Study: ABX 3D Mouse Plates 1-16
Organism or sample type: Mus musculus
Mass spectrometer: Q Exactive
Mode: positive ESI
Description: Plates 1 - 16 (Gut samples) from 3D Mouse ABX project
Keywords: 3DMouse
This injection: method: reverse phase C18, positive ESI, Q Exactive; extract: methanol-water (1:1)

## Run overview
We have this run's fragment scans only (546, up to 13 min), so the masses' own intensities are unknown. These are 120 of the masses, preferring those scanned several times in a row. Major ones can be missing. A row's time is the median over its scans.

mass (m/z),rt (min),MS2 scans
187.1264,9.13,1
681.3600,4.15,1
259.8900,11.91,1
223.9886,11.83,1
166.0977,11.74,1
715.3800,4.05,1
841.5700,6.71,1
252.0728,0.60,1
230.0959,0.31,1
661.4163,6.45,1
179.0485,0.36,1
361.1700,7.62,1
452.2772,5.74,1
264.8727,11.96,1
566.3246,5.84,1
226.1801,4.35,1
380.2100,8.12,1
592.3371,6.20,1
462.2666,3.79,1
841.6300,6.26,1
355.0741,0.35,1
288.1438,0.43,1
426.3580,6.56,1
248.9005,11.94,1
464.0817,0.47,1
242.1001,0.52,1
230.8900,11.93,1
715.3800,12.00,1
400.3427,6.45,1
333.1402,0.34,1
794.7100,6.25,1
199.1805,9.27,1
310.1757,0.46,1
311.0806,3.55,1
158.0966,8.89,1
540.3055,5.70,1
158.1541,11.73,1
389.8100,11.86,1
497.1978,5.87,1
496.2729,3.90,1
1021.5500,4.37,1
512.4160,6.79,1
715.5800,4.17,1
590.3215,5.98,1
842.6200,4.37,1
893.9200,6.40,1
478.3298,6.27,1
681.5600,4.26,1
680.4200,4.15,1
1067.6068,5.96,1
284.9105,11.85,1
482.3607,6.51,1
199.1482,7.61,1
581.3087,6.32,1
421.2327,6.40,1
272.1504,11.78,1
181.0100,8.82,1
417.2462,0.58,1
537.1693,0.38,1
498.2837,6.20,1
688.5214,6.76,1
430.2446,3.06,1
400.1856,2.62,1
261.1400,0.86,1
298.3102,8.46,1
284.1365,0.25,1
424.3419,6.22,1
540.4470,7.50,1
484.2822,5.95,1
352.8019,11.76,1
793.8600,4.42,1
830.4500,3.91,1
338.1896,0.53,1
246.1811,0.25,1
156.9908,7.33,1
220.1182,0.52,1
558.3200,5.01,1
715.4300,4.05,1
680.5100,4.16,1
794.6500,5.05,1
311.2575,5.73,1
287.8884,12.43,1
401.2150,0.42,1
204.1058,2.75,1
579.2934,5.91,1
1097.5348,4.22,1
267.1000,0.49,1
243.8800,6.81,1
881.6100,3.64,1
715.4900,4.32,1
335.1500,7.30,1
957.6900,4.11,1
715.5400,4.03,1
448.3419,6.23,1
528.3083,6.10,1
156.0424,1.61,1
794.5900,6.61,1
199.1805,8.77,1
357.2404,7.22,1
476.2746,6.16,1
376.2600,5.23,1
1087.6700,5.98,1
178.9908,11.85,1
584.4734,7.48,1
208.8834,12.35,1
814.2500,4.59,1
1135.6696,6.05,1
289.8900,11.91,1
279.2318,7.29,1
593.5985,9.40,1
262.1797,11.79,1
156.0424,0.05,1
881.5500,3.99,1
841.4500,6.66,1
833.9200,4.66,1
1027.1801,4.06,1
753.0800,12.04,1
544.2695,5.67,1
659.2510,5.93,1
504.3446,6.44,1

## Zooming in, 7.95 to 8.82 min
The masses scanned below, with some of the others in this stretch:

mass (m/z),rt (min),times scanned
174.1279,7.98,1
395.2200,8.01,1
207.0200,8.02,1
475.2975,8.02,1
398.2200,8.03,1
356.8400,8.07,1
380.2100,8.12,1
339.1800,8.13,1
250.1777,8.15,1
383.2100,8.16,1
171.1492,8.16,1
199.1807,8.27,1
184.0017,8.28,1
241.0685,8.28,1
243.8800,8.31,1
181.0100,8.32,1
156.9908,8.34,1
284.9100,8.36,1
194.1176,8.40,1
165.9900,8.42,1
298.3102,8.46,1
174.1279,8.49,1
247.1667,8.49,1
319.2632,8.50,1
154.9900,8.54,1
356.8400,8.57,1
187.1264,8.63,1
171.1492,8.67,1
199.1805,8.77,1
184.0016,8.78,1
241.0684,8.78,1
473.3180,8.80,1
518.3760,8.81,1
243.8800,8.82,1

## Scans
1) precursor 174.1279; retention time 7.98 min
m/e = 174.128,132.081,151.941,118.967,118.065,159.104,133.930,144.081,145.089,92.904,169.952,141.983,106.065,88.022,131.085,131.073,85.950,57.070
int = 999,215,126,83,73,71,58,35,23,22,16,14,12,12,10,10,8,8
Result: [M+H]+ of C12H15N, probably 2,2,4-Trimethyl-1,2-dihydroquinoline, CC1=CC(C)(C)Nc2ccccc21.
Fragment ions: 106.065 C7H8N+ (loss of C5H8) | 118.065 C8H8N+ (loss of C4H8) | 131.085 C10H11+ (loss of C2H5N) | 132.081 C9H10N+ (loss of C3H6) | 144.081 C10H10N+ (loss of C2H6) | 145.089 C10H11N+• | 159.104 C11H13N+• | 174.128 C12H16N+ (precursor)
Ranked candidates for C12H15N [M+H]+: 2,2,4-Trimethyl-1,2-dihydroquinoline, CC1=CC(C)(C)Nc2ccccc21 0.79 | something else 0.21

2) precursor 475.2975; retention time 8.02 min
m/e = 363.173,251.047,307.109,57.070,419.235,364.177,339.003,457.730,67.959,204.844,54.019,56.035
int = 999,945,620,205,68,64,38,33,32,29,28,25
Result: Tentatively bis(2,4-ditert-butylphenyl) hydrogen phosphate, CC(C)(C)c1ccc(OP(=O)(O)Oc2ccc(C(C)(C)C)cc2C(C)(C)C)c(C(C)(C)C)c1 (C28H43O4P, [M+H]+). Class: Organic phosphoric acids and derivatives.
Fragment ions: 57.070 C4H9+ | 251.047 C12H12O4P+ | 307.109 C16H20O4P+ (loss of C12H24) | 363.173 C20H28O4P+ (loss of C8H16) | 419.235 C24H36O4P+ (loss of C4H8)
Ranked candidates for C28H43O4P [M+H]+: bis(2,4-ditert-butylphenyl) hydrogen phosphate, CC(C)(C)c1ccc(OP(=O)(O)Oc2ccc(C(C)(C)C)cc2C(C)(C)C)c(C(C)(C)C)c1 0.58 | something else 0.42

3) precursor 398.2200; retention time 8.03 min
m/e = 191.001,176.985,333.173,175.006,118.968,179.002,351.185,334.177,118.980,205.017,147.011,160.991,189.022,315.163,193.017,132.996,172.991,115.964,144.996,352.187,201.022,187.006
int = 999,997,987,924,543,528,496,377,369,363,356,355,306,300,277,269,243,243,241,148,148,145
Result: Formula candidates: C17H36NO7S+, score 0.15.

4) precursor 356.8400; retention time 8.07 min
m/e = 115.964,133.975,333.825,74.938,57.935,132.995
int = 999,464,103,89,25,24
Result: Reads as inorganic or metal-containing ion.

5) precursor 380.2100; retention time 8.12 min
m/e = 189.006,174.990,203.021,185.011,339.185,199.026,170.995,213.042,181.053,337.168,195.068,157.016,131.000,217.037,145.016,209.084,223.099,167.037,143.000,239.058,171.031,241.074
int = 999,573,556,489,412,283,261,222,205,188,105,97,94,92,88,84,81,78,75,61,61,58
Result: Reads as metal adduct ion.

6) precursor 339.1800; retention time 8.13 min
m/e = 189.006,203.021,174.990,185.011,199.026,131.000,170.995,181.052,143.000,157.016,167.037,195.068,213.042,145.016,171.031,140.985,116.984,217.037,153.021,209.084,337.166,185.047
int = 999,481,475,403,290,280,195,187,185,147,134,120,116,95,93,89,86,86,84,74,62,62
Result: Reads as metal adduct ion.

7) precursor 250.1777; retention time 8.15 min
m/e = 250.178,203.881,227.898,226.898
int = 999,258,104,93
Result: Composition C13H25NNaO2+; not identified further. Another ion of the same compound would help confirm this.

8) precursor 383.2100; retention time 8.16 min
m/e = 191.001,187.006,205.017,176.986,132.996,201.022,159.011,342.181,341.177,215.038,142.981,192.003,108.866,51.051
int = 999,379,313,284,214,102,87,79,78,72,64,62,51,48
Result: Formula candidates: C17H35O7S+, score 0.81. If right, neutral C17H34O7S, [M+H]+. If C17H35O7S+: fragments: 205.017 C7H9O5S+, 201.022 C8H9O4S+, 191.001 C6H7O5S+, 187.006 C7H7O4S+, 176.986 C5H5O5S+, 159.011 C6H7O3S+, 142.981 C5H3O3S+, 132.996 C4H5O3S+.

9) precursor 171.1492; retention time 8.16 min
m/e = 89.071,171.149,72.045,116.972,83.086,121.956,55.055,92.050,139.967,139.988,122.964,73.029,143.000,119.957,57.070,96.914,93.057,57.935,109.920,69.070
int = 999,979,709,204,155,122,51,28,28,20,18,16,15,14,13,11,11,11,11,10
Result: Tentatively 3-Cyclohexyl-1,1-dimethylurea, CN(C)C(=O)NC1CCCCC1 (C9H18N2O, [M+H]+).
Fragment ions: 55.055 C4H7+ (loss of C5H12N2O) | 72.045 C3H6NO+ (loss of C6H13N) | 83.086 C6H11+ (loss of C3H8N2O) | 89.071 C3H9N2O+ (loss of C6H10) | 171.149 C9H19N2O+ (precursor)
Ranked candidates for C9H18N2O [M+H]+: 3-Cyclohexyl-1,1-dimethylurea, CN(C)C(=O)NC1CCCCC1 0.57 | something else 0.43

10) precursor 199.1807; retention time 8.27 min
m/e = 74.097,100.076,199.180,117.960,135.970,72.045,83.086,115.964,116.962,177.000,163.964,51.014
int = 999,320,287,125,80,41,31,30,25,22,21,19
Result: Ion C11H23N2O+, likely [M+H]+ of C11H22N2O; structure open. Class: Organic carbonic acids and derivatives.
Fragment ions: 72.045 C3H6NO+ (loss of C8H17N) | 74.097 C4H12N+ (loss of C7H11NO) | 100.076 C5H10NO+ (loss of C6H13N) | 199.180 C11H23N2O+ (precursor)
Ranked candidates for C11H22N2O [M+H]+: 3-cyclohexyl-1,1-diethylurea, CCN(CC)C(=O)NC1CCCCC1 0.49 | something else 0.51

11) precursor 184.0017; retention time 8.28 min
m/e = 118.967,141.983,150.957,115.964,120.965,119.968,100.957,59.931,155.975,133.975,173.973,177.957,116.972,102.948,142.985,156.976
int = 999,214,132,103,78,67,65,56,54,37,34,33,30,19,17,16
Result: Reads as inorganic or metal-containing ion.

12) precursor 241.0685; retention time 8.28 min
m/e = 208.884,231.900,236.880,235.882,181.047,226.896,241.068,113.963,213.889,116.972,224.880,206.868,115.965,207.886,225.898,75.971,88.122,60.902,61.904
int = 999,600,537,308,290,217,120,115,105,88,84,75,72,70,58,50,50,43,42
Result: Reads as inorganic or metal-containing ion.

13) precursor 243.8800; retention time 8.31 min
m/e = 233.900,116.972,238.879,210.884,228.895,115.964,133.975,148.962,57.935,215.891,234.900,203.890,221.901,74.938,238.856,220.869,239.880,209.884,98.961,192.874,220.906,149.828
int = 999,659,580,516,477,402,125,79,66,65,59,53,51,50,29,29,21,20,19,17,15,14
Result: Reads as inorganic or metal-containing ion.

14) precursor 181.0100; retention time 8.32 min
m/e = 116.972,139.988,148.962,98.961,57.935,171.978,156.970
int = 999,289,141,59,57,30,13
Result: Reads as inorganic or metal-containing ion.

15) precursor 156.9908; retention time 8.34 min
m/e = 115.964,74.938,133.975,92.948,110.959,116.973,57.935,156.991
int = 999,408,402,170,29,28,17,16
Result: Reads as inorganic or metal-containing ion.

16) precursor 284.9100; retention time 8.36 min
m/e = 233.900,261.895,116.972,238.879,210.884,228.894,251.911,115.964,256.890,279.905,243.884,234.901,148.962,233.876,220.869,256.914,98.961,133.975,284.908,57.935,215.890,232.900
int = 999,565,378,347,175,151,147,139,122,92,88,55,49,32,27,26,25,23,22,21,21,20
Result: Reads as inorganic or metal-containing ion.

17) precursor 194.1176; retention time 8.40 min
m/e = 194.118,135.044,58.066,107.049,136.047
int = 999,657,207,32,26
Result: Tentatively (4-carboxyphenyl)methyl-trimethylazanium, C[N+](C)(C)Cc1ccc(C(=O)O)cc1 (C11H16NO2, [M]+).
Fragment ions: 58.066 C3H8N+ (loss of C8H8O2) | 107.049 C7H7O+ (loss of C4H9NO) | 135.044 C8H7O2+ (loss of C3H9N) | 194.118 C11H16NO2+ (precursor)
Ranked candidates for C11H16NO2 [M]+: (4-carboxyphenyl)methyl-trimethylazanium, C[N+](C)(C)Cc1ccc(C(=O)O)cc1 0.58 | (3-carboxyphenyl)methyl-trimethylazanium, C[N+](C)(C)Cc1cccc(C(=O)O)c1 0.06 | something else 0.36

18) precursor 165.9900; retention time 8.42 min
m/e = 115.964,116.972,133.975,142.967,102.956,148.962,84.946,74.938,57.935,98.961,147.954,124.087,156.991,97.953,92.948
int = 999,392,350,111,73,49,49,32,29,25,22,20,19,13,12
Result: Reads as inorganic or metal-containing ion.

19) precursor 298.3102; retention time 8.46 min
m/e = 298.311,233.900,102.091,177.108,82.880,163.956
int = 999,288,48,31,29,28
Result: Tentative composition C19H40NO+.

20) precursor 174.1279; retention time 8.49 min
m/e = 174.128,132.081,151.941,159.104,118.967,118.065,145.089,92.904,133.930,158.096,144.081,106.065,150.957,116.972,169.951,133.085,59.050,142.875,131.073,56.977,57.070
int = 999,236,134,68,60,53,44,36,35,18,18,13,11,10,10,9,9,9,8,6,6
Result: [M+H]+ of C12H15N, probably 2,2,4-Trimethyl-1,2-dihydroquinoline, CC1=CC(C)(C)Nc2ccccc21.
Fragment ions: 106.065 C7H8N+ (loss of C5H8) | 118.065 C8H8N+ (loss of C4H8) | 132.081 C9H10N+ (loss of C3H6) | 144.081 C10H10N+ (loss of C2H6) | 145.089 C10H11N+• | 158.096 C11H12N+ (loss of CH4) | 159.104 C11H13N+• | 174.128 C12H16N+ (precursor)
Ranked candidates for C12H15N [M+H]+: 2,2,4-Trimethyl-1,2-dihydroquinoline, CC1=CC(C)(C)Nc2ccccc21 0.80 | something else 0.20

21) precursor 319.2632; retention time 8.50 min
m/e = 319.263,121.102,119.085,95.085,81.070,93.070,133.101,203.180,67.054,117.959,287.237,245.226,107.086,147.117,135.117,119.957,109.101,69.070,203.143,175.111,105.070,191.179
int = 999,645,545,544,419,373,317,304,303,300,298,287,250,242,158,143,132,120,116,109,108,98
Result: Tentatively the lipid FA 20:3;O methyl ester (C21H36O3, [M+H-H2O]+).
Fragment ions: 67.054 C5H7+ | 69.070 C5H9+ | 81.070 C6H9+ | 93.070 C7H9+ | 95.085 C7H11+ | 105.070 C8H9+ | 107.086 C8H11+ | 109.101 C8H13+ | 119.085 C9H11+ | 121.102 C9H13+ (loss of C12H22O2) | 133.101 C10H13+ (loss of C11H22O2) | 135.117 C10H15+ (loss of C11H20O2) | 147.117 C11H15+ (loss of C10H20O2) | 175.111 C12H15O+ (loss of C9H20O) | 191.179 C14H23+ (loss of C7H12O2) | 203.143 C14H19O+ (loss of C7H16O) | 203.180 C15H23+ (loss of C6H12O2) | 245.226 C18H29+ (loss of C3H6O2) | 287.237 C20H31O+ (loss of CH4O) | 319.263 C21H35O2+ (precursor)

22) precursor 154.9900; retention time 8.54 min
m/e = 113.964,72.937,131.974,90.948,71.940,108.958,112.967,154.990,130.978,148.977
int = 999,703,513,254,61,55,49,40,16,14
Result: Reads as inorganic or metal-containing ion.

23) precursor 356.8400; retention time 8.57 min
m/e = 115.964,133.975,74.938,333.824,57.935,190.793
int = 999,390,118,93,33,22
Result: Reads as inorganic or metal-containing ion.

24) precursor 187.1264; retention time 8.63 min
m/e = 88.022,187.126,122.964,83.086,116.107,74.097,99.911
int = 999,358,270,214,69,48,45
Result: Tentatively 3-cyclohexyl-1,1-dimethylthiourea, CN(C)C(=S)NC1CCCCC1 (C9H18N2S, [M+H]+).
Fragment ions: 74.097 C4H12N+ (loss of C5H7NS) | 83.086 C6H11+ (loss of C3H8N2S) | 88.022 C3H6NS+ (loss of C6H13N) | 187.126 C9H19N2S+ (precursor)
Ranked candidates for C9H18N2S [M+H]+: 3-cyclohexyl-1,1-dimethylthiourea, CN(C)C(=S)NC1CCCCC1 0.62 | something else 0.38

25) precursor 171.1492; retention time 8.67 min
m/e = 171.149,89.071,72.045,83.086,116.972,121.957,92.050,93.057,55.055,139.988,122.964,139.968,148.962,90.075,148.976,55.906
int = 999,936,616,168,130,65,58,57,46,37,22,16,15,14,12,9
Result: Tentatively 3-Cyclohexyl-1,1-dimethylurea, CN(C)C(=O)NC1CCCCC1 (C9H18N2O, [M+H]+).
Fragment ions: 55.055 C4H7+ (loss of C5H12N2O) | 72.045 C3H6NO+ (loss of C6H13N) | 83.086 C6H11+ (loss of C3H8N2O) | 89.071 C3H9N2O+ (loss of C6H10) | 92.050 C6H6N+ | 171.149 C9H19N2O+ (precursor)
Ranked candidates for C9H18N2O [M+H]+: 3-Cyclohexyl-1,1-dimethylurea, CN(C)C(=O)NC1CCCCC1 0.58 | something else 0.42

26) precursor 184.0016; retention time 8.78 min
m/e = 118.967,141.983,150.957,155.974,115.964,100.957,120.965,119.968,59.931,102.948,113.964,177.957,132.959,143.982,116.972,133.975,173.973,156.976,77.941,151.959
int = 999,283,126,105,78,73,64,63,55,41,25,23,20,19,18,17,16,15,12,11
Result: Reads as inorganic or metal-containing ion.

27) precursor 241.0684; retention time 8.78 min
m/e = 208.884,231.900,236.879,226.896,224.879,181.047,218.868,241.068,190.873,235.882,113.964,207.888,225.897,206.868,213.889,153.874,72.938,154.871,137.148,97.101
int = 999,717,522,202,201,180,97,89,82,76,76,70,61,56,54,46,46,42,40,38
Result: Composition C9H14NaO6+; not identified further. Much of the strong signal is not assigned to this ion.

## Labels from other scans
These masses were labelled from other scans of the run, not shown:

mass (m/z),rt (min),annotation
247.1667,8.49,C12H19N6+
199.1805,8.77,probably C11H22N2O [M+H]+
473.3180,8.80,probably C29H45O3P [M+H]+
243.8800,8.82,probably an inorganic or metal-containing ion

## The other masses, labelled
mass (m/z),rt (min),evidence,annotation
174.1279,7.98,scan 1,"likely 2,2,4-Trimethyl-1,2-dihydroquinoline, C12H15N [M+H]+, usually a lab contaminant"
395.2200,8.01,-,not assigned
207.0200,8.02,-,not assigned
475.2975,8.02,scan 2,"tentatively bis(2,4-ditert-butylphenyl) hydrogen phosphate, C28H43O4P [M+H]+, usually a lab contaminant"
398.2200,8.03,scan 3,not assigned
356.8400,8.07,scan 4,probably an inorganic or metal-containing ion
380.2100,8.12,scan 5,probably a metal adduct ion
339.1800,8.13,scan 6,probably a metal adduct ion
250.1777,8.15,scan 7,probably C13H25NNaO2+
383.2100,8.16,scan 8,not assigned
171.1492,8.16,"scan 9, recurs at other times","tentatively 3-Cyclohexyl-1,1-dimethylurea, C9H18N2O [M+H]+ (perhaps background, or a peak's tail)"
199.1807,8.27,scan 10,probably C11H22N2O [M+H]+
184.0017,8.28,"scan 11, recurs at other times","probably an inorganic or metal-containing ion (perhaps background, or a peak's tail)"
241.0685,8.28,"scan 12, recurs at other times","probably an inorganic or metal-containing ion (perhaps background, or a peak's tail)"
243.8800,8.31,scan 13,probably an inorganic or metal-containing ion
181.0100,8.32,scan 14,probably an inorganic or metal-containing ion
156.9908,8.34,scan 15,probably an inorganic or metal-containing ion
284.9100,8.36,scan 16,probably an inorganic or metal-containing ion
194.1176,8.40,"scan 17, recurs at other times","tentatively (4-carboxyphenyl)methyl-trimethylazanium, C11H16NO2 [M]+, usually a lab contaminant (perhaps background, or a peak's tail)"
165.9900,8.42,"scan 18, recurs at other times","probably an inorganic or metal-containing ion (perhaps background, or a peak's tail)"
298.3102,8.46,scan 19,tentatively C19H40NO+
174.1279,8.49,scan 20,"likely 2,2,4-Trimethyl-1,2-dihydroquinoline, C12H15N [M+H]+, usually a lab contaminant"
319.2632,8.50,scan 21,"tentatively FA 20:3;O methyl ester, C21H36O3 [M+H-H2O]+"
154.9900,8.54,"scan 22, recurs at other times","probably an inorganic or metal-containing ion (perhaps background, or a peak's tail)"
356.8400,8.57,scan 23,probably an inorganic or metal-containing ion
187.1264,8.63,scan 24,"tentatively 3-cyclohexyl-1,1-dimethylthiourea, C9H18N2S [M+H]+"
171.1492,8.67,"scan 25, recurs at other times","tentatively 3-Cyclohexyl-1,1-dimethylurea, C9H18N2O [M+H]+ (perhaps background, or a peak's tail)"
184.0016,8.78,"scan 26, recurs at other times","probably an inorganic or metal-containing ion (perhaps background, or a peak's tail)"
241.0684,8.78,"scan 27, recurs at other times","probably C9H14NaO6+ (the spectrum may be mixed) (perhaps background, or a peak's tail)"
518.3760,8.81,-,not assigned